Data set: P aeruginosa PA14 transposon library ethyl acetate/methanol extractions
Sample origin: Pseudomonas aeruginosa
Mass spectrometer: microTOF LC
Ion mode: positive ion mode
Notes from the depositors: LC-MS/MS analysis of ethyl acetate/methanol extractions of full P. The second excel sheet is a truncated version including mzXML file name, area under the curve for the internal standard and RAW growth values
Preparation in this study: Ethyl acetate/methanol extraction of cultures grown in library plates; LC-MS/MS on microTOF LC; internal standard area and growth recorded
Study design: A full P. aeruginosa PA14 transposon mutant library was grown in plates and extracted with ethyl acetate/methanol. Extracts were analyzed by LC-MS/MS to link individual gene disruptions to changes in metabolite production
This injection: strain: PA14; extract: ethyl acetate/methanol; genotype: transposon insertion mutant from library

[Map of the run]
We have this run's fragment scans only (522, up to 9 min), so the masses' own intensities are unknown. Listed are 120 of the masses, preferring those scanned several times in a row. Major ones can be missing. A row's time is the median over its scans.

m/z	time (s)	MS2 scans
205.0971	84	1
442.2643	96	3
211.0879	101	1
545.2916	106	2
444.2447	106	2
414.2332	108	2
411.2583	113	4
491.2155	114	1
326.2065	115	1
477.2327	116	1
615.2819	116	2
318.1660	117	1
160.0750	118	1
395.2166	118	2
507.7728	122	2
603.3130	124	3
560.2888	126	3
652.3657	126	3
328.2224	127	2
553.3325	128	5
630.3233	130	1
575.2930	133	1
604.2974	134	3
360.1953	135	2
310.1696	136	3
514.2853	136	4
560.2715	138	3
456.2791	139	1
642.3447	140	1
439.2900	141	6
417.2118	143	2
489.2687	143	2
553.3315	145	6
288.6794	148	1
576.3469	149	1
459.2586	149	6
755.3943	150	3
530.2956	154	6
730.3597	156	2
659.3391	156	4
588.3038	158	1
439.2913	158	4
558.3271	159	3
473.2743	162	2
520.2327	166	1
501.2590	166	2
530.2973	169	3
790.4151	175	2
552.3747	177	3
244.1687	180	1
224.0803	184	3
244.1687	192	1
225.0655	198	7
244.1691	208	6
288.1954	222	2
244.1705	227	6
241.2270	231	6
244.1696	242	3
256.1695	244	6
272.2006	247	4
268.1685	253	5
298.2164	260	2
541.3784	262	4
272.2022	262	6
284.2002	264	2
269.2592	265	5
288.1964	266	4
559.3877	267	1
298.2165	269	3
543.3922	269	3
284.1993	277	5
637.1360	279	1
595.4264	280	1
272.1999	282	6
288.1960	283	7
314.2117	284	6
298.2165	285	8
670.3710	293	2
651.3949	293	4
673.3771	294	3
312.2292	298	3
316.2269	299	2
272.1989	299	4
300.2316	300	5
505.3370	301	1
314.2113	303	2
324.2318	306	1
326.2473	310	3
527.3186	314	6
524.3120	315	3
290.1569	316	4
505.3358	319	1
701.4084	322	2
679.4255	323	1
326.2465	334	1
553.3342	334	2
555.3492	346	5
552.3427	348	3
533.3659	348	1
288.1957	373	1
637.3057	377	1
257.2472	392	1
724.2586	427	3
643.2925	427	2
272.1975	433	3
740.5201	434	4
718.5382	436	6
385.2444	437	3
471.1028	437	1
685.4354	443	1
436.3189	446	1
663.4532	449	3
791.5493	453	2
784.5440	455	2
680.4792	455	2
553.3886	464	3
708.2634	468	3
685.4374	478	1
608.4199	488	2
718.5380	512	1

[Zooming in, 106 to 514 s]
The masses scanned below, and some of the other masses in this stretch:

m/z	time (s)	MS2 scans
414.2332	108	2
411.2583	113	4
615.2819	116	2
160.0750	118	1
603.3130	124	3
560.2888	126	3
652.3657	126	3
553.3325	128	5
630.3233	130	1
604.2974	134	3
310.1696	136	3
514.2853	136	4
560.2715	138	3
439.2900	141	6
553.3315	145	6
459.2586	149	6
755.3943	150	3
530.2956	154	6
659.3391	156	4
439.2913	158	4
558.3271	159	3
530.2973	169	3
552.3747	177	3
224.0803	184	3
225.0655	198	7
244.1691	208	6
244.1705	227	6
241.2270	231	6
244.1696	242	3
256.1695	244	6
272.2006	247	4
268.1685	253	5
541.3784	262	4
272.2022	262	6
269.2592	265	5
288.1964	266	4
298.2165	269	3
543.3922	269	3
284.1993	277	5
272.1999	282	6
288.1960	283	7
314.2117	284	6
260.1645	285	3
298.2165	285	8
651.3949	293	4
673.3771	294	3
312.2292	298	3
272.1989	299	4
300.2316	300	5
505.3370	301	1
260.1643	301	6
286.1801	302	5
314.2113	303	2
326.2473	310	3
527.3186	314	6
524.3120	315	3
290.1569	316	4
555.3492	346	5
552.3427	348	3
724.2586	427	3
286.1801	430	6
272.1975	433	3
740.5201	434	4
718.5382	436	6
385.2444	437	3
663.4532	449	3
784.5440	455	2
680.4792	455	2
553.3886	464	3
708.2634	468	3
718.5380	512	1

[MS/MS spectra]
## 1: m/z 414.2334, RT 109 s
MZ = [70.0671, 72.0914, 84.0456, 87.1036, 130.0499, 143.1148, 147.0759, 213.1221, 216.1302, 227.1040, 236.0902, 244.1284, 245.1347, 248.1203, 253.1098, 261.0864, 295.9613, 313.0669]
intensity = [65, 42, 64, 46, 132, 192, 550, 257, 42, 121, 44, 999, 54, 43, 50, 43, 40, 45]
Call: Ion C18H32N5O6+, likely [M+H]+ of C18H31N5O6; structure open. Likely class: Polypeptides.
Peak assignments: 244.1284 C10H18N3O4+ | 213.1221 C10H17N2O3+ | 147.0759 C5H11N2O3+ | 130.0499 C5H8NO3+ | 84.0456 C4H6NO+
Candidates for C18H31N5O6 [M+H]+, with the chance of each: CCC(C)C(NC(=O)CN)C(=O)N1CCCC1C(=O)NC(CCC(N)=O)C(=O)O (in silico), p=11% | CC(C)CC(NC(=O)CN)C(=O)N1CCCC1C(=O)NC(CCC(N)=O)C(=O)O (in silico), p=10% | other, p=79%

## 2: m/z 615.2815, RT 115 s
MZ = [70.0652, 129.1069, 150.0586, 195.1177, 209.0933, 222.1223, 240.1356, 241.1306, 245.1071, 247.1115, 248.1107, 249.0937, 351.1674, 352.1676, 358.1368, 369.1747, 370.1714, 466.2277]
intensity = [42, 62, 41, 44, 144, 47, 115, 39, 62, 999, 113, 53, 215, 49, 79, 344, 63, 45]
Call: Ion C26H43N6O9S+, likely [M+H]+ of C26H42N6O9S; structure open. Likely class: Polypeptides.
Peak assignments: 222.1223 C11H16N3O2+ | 150.0586 C5H12NO2S+ | 70.0652 C4H8N+
Candidates for C26H42N6O9S [M+H]+, with the chance of each: CSCCC(NC(=O)C1CCCN1C(=O)C(CCC(=O)O)NC(=O)C(CCCCN)NC(=O)C1CCC(=O)N1)C(=O)O (in silico), p=20% | other, p=80%

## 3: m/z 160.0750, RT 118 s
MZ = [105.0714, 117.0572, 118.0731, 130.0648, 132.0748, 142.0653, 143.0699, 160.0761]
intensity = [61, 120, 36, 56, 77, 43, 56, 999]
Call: Ion C10H10NO+, likely [M+H]+ of C10H9NO; structure open.
Peak assignments: 160.0761 C10H10NO+ (precursor) | 142.0653 C10H8N+ loss of H2O | 130.0648 C9H8N+ loss of CH2O | 105.0714 C8H9+ loss of C2HNO
Candidates for C10H9NO [M+H]+, with the chance of each: quinolin-4-ylmethanol, OCc1ccnc2ccccc12, p=41% | 2-(oxiran-2-yl)-1H-indole, c1ccc2[nH]c(C3CO3)cc2c1, p=5% | 5,6-dihydrocyclohepta[c]pyridin-7-one, O=C1C=Cc2cnccc2CC1, p=3% | other, p=51%

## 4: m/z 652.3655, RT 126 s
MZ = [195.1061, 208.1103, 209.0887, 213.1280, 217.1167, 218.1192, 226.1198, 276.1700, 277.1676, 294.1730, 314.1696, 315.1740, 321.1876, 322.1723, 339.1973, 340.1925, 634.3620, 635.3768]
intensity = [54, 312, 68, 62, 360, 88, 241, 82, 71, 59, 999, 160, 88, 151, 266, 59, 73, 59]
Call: Ion C30H50N7O9+, likely [M+H]+ of C30H49N7O9; structure open. Likely class: Polypeptides.
Peak assignments: 634.3620 C30H48N7O8+ loss of H2O | 276.1700 C15H22N3O2+ | 226.1198 C10H16N3O3+ | 209.0887 C5H13N4O5+
Candidates for C30H49N7O9 [M+H]+, with the chance of each: CC(C)CC(NC(=O)C1CCCN1C(=O)C(N)CCC(N)=O)C(=O)N1CCCC1C(=O)N1CCCC1C(=O)NC(C(=O)O)C(C)O (in silico), p=8% | CCC(C)C(NC(=O)C1CCCN1C(=O)C(N)CCC(N)=O)C(=O)N1CCCC1C(=O)N1CCCC1C(=O)NC(C(=O)O)C(C)O (in silico), p=4% | other, p=88%

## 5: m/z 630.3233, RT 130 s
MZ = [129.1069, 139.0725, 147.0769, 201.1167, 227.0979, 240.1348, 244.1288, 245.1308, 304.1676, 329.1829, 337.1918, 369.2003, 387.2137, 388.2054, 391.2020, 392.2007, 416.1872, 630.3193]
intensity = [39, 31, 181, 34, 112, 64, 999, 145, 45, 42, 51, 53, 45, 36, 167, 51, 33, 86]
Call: Ion C30H44N7O8+, likely [M+H]+ of C30H43N7O8; structure open. Likely class: Polypeptides.
Peak assignments: 630.3193 C30H44N7O8+ (precursor) | 240.1348 C11H18N3O3+ | 227.0979 C5H15N4O6+ | 147.0769 C5H11N2O3+
Candidates for C30H43N7O8 [M+H]+, with the chance of each: NCCCCC(NC(=O)C1CCC(=O)N1)C(=O)NC(Cc1ccccc1)C(=O)N1CCCC1C(=O)NC(CCC(N)=O)C(=O)O (in silico), p=23% | other, p=77%

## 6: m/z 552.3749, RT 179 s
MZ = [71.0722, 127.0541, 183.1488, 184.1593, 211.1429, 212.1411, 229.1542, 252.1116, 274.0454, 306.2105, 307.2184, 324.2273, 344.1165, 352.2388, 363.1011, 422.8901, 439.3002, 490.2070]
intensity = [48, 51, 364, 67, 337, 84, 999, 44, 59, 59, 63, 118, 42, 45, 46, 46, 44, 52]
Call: Ion C28H50N5O6+, likely [M+H]+ of C28H49N5O6; structure open.
Peak assignments: 306.2105 C12H28N5O4+ | 274.0454 C12H8N3O5+ | 229.1542 C11H21N2O3+ | 211.1429 C11H19N2O2+ | 183.1488 C10H19N2O+ | 127.0541 C10H7+
Candidates for C28H49N5O6 [M+H]+, with the chance of each: CC(C)CC(N)C(=O)N1CCCC1C(=O)NC(CC(C)C)C(=O)N1CCCC1C(=O)NC(CC(C)C)C(=O)O, p=33% | CCC(C)C(N)C(=O)N1CCCC1C(=O)NC(C(=O)N1CCCC1C(=O)NC(C(=O)O)C(C)CC)C(C)CC (in silico), p=10% | other, p=57%

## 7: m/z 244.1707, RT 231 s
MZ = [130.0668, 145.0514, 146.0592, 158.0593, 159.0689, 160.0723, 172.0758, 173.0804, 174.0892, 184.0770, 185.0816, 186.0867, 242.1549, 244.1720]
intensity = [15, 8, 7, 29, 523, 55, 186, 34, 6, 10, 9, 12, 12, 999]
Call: Best structure, with high confidence: HHQ, CCCCCCCc1cc(=O)c2ccccc2[nH]1 (C16H21NO, [M+H]+). Likely class: Quinolines and derivatives.
Peak assignments: 244.1720 C16H22NO+ (precursor) | 172.0758 C11H10NO+ loss of C5H12 | 158.0593 C10H8NO+ loss of C6H14
Candidates for C16H21NO [M+H]+, with the chance of each: HHQ, CCCCCCCc1cc(=O)c2ccccc2[nH]1, p=100% | other, p=0%

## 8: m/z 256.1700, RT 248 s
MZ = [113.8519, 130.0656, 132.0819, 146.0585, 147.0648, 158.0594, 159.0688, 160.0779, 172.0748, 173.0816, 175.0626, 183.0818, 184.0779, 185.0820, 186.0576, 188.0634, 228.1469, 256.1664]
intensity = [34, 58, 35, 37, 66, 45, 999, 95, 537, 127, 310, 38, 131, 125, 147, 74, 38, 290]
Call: The ion is C17H22NO+. Likely class: Quinolines and derivatives.
Peak assignments: 172.0748 C11H10NO+ loss of C6H12 | 158.0594 C10H8NO+ loss of C7H14 | 130.0656 C9H8N+

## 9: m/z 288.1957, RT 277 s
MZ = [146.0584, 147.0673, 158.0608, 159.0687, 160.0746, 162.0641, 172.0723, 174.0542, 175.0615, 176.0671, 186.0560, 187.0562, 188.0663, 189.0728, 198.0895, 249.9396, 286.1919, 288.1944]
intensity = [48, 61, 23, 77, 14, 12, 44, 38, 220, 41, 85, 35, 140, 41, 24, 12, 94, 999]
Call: The ion is C18H26NO2+.

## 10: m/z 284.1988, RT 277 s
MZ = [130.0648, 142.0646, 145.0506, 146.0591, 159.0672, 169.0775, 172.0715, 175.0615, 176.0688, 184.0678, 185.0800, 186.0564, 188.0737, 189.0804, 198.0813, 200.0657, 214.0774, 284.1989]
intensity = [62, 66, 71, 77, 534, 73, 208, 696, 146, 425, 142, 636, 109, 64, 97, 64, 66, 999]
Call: Best ion formula, uncertain: C19H26NO+. This scan alone may not settle the call. Some main peaks are unassigned, so the spectrum may be mixed.

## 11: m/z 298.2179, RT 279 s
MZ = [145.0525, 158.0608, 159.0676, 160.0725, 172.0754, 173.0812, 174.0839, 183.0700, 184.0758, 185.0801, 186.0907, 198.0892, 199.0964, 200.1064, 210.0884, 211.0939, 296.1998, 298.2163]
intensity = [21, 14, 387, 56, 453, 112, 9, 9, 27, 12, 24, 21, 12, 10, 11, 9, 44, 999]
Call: Tentatively CCCCCCCCC=CCc1cc(=O)c2ccccc2[nH]1 or a related isomer (C20H27NO, [M+H]+). Likely class: Quinolines and derivatives.
Peak assignments: 298.2163 C20H28NO+ (precursor) | 198.0892 C13H12NO+ | 186.0907 C12H12NO+ | 184.0758 C12H10NO+ | 172.0754 C11H10NO+

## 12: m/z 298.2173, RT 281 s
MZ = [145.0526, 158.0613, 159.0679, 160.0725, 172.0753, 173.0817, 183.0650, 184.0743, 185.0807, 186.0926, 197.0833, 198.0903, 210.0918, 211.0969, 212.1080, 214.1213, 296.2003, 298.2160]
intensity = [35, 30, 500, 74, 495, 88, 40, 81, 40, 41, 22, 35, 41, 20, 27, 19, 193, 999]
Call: Tentatively CCCCCCCCC=CCc1cc(=O)c2ccccc2[nH]1 or a related isomer (C20H27NO, [M+H]+). Likely class: Quinolines and derivatives.
Peak assignments: 298.2160 C20H28NO+ (precursor) | 212.1080 C14H14NO+ loss of C6H14 | 198.0903 C13H12NO+ | 186.0926 C12H12NO+ | 172.0753 C11H10NO+ | 158.0613 C10H8NO+

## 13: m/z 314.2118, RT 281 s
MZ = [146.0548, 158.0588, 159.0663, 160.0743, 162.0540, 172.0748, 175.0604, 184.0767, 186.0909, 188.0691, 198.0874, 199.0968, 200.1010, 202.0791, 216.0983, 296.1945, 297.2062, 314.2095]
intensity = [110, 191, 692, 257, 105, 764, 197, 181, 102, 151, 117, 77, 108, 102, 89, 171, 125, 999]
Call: Ion C20H28NO2+, likely [M+H]+ of C20H27NO2; structure open. Likely class: Quinolines and derivatives.
Peak assignments: 314.2095 C20H28NO2+ (precursor) | 188.0691 C11H10NO2+ | 186.0909 C12H12NO+ | 184.0767 C12H10NO+ | 172.0748 C11H10NO+ | 162.0540 C9H8NO2+ | 160.0743 C10H10NO+ | 158.0588 C10H8NO+

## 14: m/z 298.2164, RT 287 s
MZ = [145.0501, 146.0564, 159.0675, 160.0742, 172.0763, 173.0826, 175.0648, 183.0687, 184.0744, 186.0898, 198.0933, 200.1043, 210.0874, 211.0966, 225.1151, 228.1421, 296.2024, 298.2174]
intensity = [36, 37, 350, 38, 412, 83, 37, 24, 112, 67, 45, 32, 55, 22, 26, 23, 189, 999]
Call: Tentatively CCCCCCCCC=CCc1cc(=O)c2ccccc2[nH]1 or a related isomer (C20H27NO, [M+H]+). Likely class: Quinolines and derivatives.
Peak assignments: 298.2174 C20H28NO+ (precursor) | 198.0933 C13H12NO+ | 186.0898 C12H12NO+ | 172.0763 C11H10NO+ | 160.0742 C10H10NO+
Candidates for C20H27NO [M+H]+, with the chance of each: CCCCCCCCC=CCc1cc(=O)c2ccccc2[nH]1, p=50% | 2-[(E)-dec-1-enyl]-1-methylquinolin-4-one, CCCCCCCCC=Cc1cc(=O)c2ccccc2n1C, p=6% | 2-octyl-1-prop-1-enylquinolin-4-one, CC=Cn1c(CCCCCCCC)cc(=O)c2ccccc21, p=4% | other, p=40%

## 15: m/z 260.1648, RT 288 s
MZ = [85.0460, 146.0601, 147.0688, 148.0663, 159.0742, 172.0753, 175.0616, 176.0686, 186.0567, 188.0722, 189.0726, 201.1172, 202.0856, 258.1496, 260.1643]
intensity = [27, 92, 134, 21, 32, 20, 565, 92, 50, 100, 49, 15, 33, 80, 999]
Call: Ion C16H22NO2+, likely [M+H]+ of C16H21NO2; structure open.
Peak assignments: 260.1643 C16H22NO2+ (precursor) | 202.0856 C12H12NO2+ loss of C4H10 | 188.0722 C11H10NO2+ loss of C5H12 | 176.0686 C10H10NO2+ loss of C6H12 | 146.0601 C9H8NO+
Candidates for C16H21NO2 [M+H]+, with the chance of each: 2-heptyl-3-hydroxy-4(1H)-Quinolone, CCCCCCCc1nc2ccccc2c(O)c1O, p=39% | other, p=61%

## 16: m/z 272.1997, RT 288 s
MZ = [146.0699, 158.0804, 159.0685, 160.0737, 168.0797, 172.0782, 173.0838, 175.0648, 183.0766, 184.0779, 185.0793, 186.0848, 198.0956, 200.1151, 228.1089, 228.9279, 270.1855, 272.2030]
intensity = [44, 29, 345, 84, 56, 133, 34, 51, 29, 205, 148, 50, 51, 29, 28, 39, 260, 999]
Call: Best ion formula, uncertain: C18H26NO+. This scan alone may not settle the call.

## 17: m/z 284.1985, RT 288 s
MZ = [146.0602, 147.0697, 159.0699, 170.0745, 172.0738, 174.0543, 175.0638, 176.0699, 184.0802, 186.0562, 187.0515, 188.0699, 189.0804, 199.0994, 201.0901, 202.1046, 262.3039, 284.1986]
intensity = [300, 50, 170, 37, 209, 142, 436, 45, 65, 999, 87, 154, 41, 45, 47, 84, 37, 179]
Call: Reads as calcium adduct ion (CaC13H30N3O+).

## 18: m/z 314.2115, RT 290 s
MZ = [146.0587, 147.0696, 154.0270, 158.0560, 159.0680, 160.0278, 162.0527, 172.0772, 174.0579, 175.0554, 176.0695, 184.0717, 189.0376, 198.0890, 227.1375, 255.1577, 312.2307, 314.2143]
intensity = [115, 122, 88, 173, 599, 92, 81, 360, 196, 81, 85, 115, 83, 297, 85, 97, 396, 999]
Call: Best ion formula, uncertain: C20H28NO2+.

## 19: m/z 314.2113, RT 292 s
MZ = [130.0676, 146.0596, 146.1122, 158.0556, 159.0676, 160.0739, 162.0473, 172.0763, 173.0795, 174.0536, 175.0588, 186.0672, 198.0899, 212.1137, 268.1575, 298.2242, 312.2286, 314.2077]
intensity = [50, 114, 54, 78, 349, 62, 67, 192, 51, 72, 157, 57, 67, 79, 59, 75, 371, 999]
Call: Ion C20H28NO2+, likely [M+H]+ of C20H27NO2; structure open.

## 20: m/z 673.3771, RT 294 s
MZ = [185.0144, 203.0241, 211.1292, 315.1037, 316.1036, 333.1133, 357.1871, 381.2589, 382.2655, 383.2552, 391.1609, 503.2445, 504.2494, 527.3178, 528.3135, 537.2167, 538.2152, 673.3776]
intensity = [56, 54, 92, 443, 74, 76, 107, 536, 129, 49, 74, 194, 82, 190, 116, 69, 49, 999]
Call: Tentatively Rha-Rha-C10-C10, CCCCCCCC(CC(=O)O)OC(=O)CC(CCCCCCC)OC1OC(C)C(O)C(O)C1OC1OC(C)C(O)C(O)C1O or a related isomer (C32H58O13, [M+Na]+). Likely class: Fatty Acyls.
Peak assignments: 673.3776 C32H58NaO13+ (precursor) | 527.3178 C26H48NaO9+ | 211.1292 C10H20NaO3+

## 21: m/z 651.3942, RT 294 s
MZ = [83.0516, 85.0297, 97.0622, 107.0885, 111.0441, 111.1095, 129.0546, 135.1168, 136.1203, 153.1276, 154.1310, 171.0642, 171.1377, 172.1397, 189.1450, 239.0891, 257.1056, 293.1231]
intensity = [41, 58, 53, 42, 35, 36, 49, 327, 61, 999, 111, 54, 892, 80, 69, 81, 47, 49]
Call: Appears at about the same time as scan 20, and together they fit one molecule, C32H58O13, as [M+Na]+ there and [M+H]+ here. Tentatively Rha-Rha-C10-C10, CCCCCCCC(CC(=O)O)OC(=O)CC(CCCCCCC)OC1OC(C)C(O)C(O)C1OC1OC(C)C(O)C(O)C1O or a related isomer (C32H58O13, [M+H]+). Likely class: Fatty Acyls.
Peak assignments: 293.1231 C12H21O8+ | 239.0891 C12H15O5+ | 171.1377 C10H19O2+ | 171.0642 C8H11O4+ | 153.1276 C10H17O+ | 135.1168 C10H15+ | 129.0546 C6H9O3+ | 85.0297 C4H5O2+

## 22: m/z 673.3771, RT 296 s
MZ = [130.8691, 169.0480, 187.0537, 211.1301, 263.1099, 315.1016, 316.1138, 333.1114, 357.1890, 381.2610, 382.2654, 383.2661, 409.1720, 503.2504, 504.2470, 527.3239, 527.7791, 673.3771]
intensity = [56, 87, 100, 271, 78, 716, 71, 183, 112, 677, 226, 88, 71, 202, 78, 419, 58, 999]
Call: Tentatively Rha-Rha-C10-C10, CCCCCCCC(CC(=O)O)OC(=O)CC(CCCCCCC)OC1OC(C)C(O)C(O)C1OC1OC(C)C(O)C(O)C1O or a related isomer (C32H58O13, [M+Na]+). Likely class: Fatty Acyls.
Peak assignments: 673.3771 C32H58NaO13+ (precursor) | 211.1301 C10H20NaO3+

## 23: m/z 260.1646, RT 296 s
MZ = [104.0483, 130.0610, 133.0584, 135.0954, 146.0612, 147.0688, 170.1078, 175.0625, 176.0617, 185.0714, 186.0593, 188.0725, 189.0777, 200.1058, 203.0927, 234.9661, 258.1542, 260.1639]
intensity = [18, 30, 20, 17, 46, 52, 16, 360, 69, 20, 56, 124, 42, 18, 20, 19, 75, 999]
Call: Ion C16H22NO2+, likely [M+H]+ of C16H21NO2; structure open.
Peak assignments: 260.1639 C16H22NO2+ (precursor) | 200.1058 C13H14NO+ loss of C3H8O | 188.0725 C11H10NO2+ loss of C5H12 | 146.0612 C9H8NO+ | 104.0483 C7H6N+
Candidates for C16H21NO2 [M+H]+, with the chance of each: 2-heptyl-3-hydroxy-4(1H)-Quinolone, CCCCCCCc1nc2ccccc2c(O)c1O, p=38% | other, p=62%

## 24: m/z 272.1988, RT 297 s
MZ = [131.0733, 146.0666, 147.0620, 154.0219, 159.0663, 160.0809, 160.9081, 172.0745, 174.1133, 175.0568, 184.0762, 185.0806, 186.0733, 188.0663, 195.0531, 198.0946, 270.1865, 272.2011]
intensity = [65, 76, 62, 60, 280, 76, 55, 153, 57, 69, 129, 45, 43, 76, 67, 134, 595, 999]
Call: Reads as magnesium adduct ion (MgC13H27N3Na+). This scan alone may not settle the call.

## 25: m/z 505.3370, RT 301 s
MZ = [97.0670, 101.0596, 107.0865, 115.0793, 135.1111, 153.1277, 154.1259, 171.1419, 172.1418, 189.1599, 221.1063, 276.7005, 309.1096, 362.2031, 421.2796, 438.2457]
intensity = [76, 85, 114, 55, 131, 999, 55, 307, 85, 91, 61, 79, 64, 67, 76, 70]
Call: Best ion formula, uncertain: C26H49O9+. This scan alone may not settle the call.
Peak assignments: 421.2796 C21H41O8+ loss of C5H8O | 153.1277 C10H17O+ | 107.0865 C8H11+ | 101.0596 C5H9O2+

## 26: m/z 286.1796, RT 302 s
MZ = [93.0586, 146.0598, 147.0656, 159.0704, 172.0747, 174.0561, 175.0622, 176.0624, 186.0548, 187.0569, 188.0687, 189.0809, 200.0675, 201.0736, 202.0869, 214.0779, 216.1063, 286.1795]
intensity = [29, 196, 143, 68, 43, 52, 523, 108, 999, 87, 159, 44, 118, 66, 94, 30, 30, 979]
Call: Reads as calcium adduct ion (CaC15H29NNa+).

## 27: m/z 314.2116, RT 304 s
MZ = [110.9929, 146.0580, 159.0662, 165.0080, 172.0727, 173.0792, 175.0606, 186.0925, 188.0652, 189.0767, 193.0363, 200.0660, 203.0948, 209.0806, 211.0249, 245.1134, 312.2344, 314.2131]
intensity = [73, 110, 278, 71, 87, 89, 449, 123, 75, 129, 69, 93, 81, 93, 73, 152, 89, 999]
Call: Ion C20H28NO2+, likely [M+H]+ of C20H27NO2; structure open.

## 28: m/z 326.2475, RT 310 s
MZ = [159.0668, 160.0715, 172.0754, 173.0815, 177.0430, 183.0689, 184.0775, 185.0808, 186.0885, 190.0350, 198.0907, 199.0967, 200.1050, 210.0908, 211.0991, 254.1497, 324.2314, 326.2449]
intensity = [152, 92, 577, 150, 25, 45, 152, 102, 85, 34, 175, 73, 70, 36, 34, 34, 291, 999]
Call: Ion C22H32NO+, likely [M+H]+ of C22H31NO; structure open. Likely class: Quinolines and derivatives.
Peak assignments: 326.2449 C22H32NO+ (precursor) | 200.1050 C13H14NO+ | 198.0907 C13H12NO+ | 184.0775 C12H10NO+ | 172.0754 C11H10NO+

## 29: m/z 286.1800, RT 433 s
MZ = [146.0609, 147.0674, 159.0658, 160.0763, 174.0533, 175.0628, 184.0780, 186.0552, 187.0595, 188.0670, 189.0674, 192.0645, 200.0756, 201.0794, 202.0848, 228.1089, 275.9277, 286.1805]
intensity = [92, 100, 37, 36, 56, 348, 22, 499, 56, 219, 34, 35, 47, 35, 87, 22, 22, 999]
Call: Ion C18H24NO2+, likely [M+H]+ of C18H23NO2; structure open. Likely class: Quinolines and derivatives.
Peak assignments: 286.1805 C18H24NO2+ (precursor) | 202.0848 C12H12NO2+ loss of C6H12 | 186.0552 C11H8NO2+ | 174.0533 C10H8NO2+ | 160.0763 C10H10NO+ | 146.0609 C9H8NO+

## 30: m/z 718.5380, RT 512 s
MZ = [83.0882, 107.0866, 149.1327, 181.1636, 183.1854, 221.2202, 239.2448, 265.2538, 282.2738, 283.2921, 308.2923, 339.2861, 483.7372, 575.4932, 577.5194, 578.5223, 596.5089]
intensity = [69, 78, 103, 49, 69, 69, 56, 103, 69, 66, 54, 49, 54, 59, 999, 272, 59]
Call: The ion is C39H77NO8P+. Likely class: Glycerophospholipids.
Peak assignments: 577.5194 C37H69O4+ | 339.2861 C21H39O3+ | 308.2923 C20H38NO+ | 265.2538 C18H33O+ | 149.1327 C11H17+ | 107.0866 C8H11+

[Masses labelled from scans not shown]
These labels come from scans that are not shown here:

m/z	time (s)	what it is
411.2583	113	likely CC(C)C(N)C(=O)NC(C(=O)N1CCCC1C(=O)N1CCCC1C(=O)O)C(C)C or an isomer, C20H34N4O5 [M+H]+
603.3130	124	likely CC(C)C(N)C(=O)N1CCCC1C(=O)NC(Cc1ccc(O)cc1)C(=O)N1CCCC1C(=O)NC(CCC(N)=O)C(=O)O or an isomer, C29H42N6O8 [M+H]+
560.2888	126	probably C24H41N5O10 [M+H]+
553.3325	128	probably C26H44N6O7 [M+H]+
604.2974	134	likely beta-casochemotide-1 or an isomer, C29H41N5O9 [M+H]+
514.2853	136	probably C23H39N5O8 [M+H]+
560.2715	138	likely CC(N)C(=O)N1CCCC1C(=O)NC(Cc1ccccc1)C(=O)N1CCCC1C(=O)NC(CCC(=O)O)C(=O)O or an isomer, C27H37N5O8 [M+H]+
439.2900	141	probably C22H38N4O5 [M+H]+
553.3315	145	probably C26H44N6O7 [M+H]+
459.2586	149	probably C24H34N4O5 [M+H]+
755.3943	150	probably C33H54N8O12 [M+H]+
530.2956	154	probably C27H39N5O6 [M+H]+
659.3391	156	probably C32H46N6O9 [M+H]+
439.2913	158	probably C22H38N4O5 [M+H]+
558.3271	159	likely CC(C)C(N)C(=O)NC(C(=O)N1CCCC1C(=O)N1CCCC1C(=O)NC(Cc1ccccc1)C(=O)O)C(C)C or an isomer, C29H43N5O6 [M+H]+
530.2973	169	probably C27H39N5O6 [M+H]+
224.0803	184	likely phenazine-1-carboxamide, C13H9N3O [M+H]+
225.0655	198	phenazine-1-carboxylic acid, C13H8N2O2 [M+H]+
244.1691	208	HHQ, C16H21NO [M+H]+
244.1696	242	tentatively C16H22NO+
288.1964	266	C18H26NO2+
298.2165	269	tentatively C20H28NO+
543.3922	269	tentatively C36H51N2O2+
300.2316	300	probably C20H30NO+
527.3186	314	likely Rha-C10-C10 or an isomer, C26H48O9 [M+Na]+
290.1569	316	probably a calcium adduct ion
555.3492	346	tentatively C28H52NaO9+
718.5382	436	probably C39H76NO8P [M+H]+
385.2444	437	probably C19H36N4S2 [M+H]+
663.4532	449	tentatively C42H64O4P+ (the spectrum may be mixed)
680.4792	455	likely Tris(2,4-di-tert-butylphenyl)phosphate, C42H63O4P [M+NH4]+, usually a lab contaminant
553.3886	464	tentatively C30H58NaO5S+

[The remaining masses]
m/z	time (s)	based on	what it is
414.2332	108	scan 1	probably C18H31N5O6 [M+H]+
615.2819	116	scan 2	probably C26H42N6O9S [M+H]+
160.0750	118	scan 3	probably C10H9NO [M+H]+
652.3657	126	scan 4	probably C30H49N7O9 [M+H]+
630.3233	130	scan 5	probably C30H43N7O8 [M+H]+
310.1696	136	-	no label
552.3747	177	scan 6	probably C28H49N5O6 [M+H]+
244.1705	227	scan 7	HHQ, C16H21NO [M+H]+
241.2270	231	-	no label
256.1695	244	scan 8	C17H22NO+
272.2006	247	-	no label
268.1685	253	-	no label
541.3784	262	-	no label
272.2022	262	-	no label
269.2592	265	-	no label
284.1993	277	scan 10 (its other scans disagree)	tentatively C19H26NO+ (the spectrum may be mixed)
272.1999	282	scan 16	tentatively C18H26NO+
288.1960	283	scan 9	probably C18H26NO2+
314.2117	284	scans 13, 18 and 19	probably C20H27NO2 [M+H]+
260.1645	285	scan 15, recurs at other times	probably C16H21NO2 [M+H]+ (perhaps background, or a peak's tail)
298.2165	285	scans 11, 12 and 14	tentatively CCCCCCCCC=CCc1cc(=O)c2ccccc2[nH]1 or an isomer, C20H27NO [M+H]+
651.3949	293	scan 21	tentatively Rha-Rha-C10-C10 or an isomer, C32H58O13 [M+H]+
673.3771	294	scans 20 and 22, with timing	probably [M+Na]+ of the molecule that gives 651.3949 (tentatively Rha-Rha-C10-C10 or an isomer)
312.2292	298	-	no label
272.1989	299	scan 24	probably a magnesium adduct ion
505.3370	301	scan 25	tentatively C26H49O9+
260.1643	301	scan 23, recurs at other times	probably C16H21NO2 [M+H]+ (perhaps background, or a peak's tail)
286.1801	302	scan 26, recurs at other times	probably a calcium adduct ion (perhaps background, or a peak's tail)
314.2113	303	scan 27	probably C20H27NO2 [M+H]+
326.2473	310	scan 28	probably C22H31NO [M+H]+
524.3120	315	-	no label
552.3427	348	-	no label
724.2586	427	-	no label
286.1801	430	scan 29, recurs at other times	probably C18H23NO2 [M+H]+ (perhaps background, or a peak's tail)
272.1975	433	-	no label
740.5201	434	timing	probably [M+Na]+ of the molecule that gives 718.5382 (C39H76NO8P)
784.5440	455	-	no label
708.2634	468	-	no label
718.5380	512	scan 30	C39H77NO8P+

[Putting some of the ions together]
- At 293 s, 2 masses probably come from one molecule, tentatively Rha-Rha-C10-C10 or an isomer (C32H58O13): 651.3949 [M+H]+ and 673.3771 [M+Na]+.
- At 436 s, 2 masses probably come from one molecule, C39H76NO8P: 718.5382 [M+H]+ and 740.5201 [M+Na]+.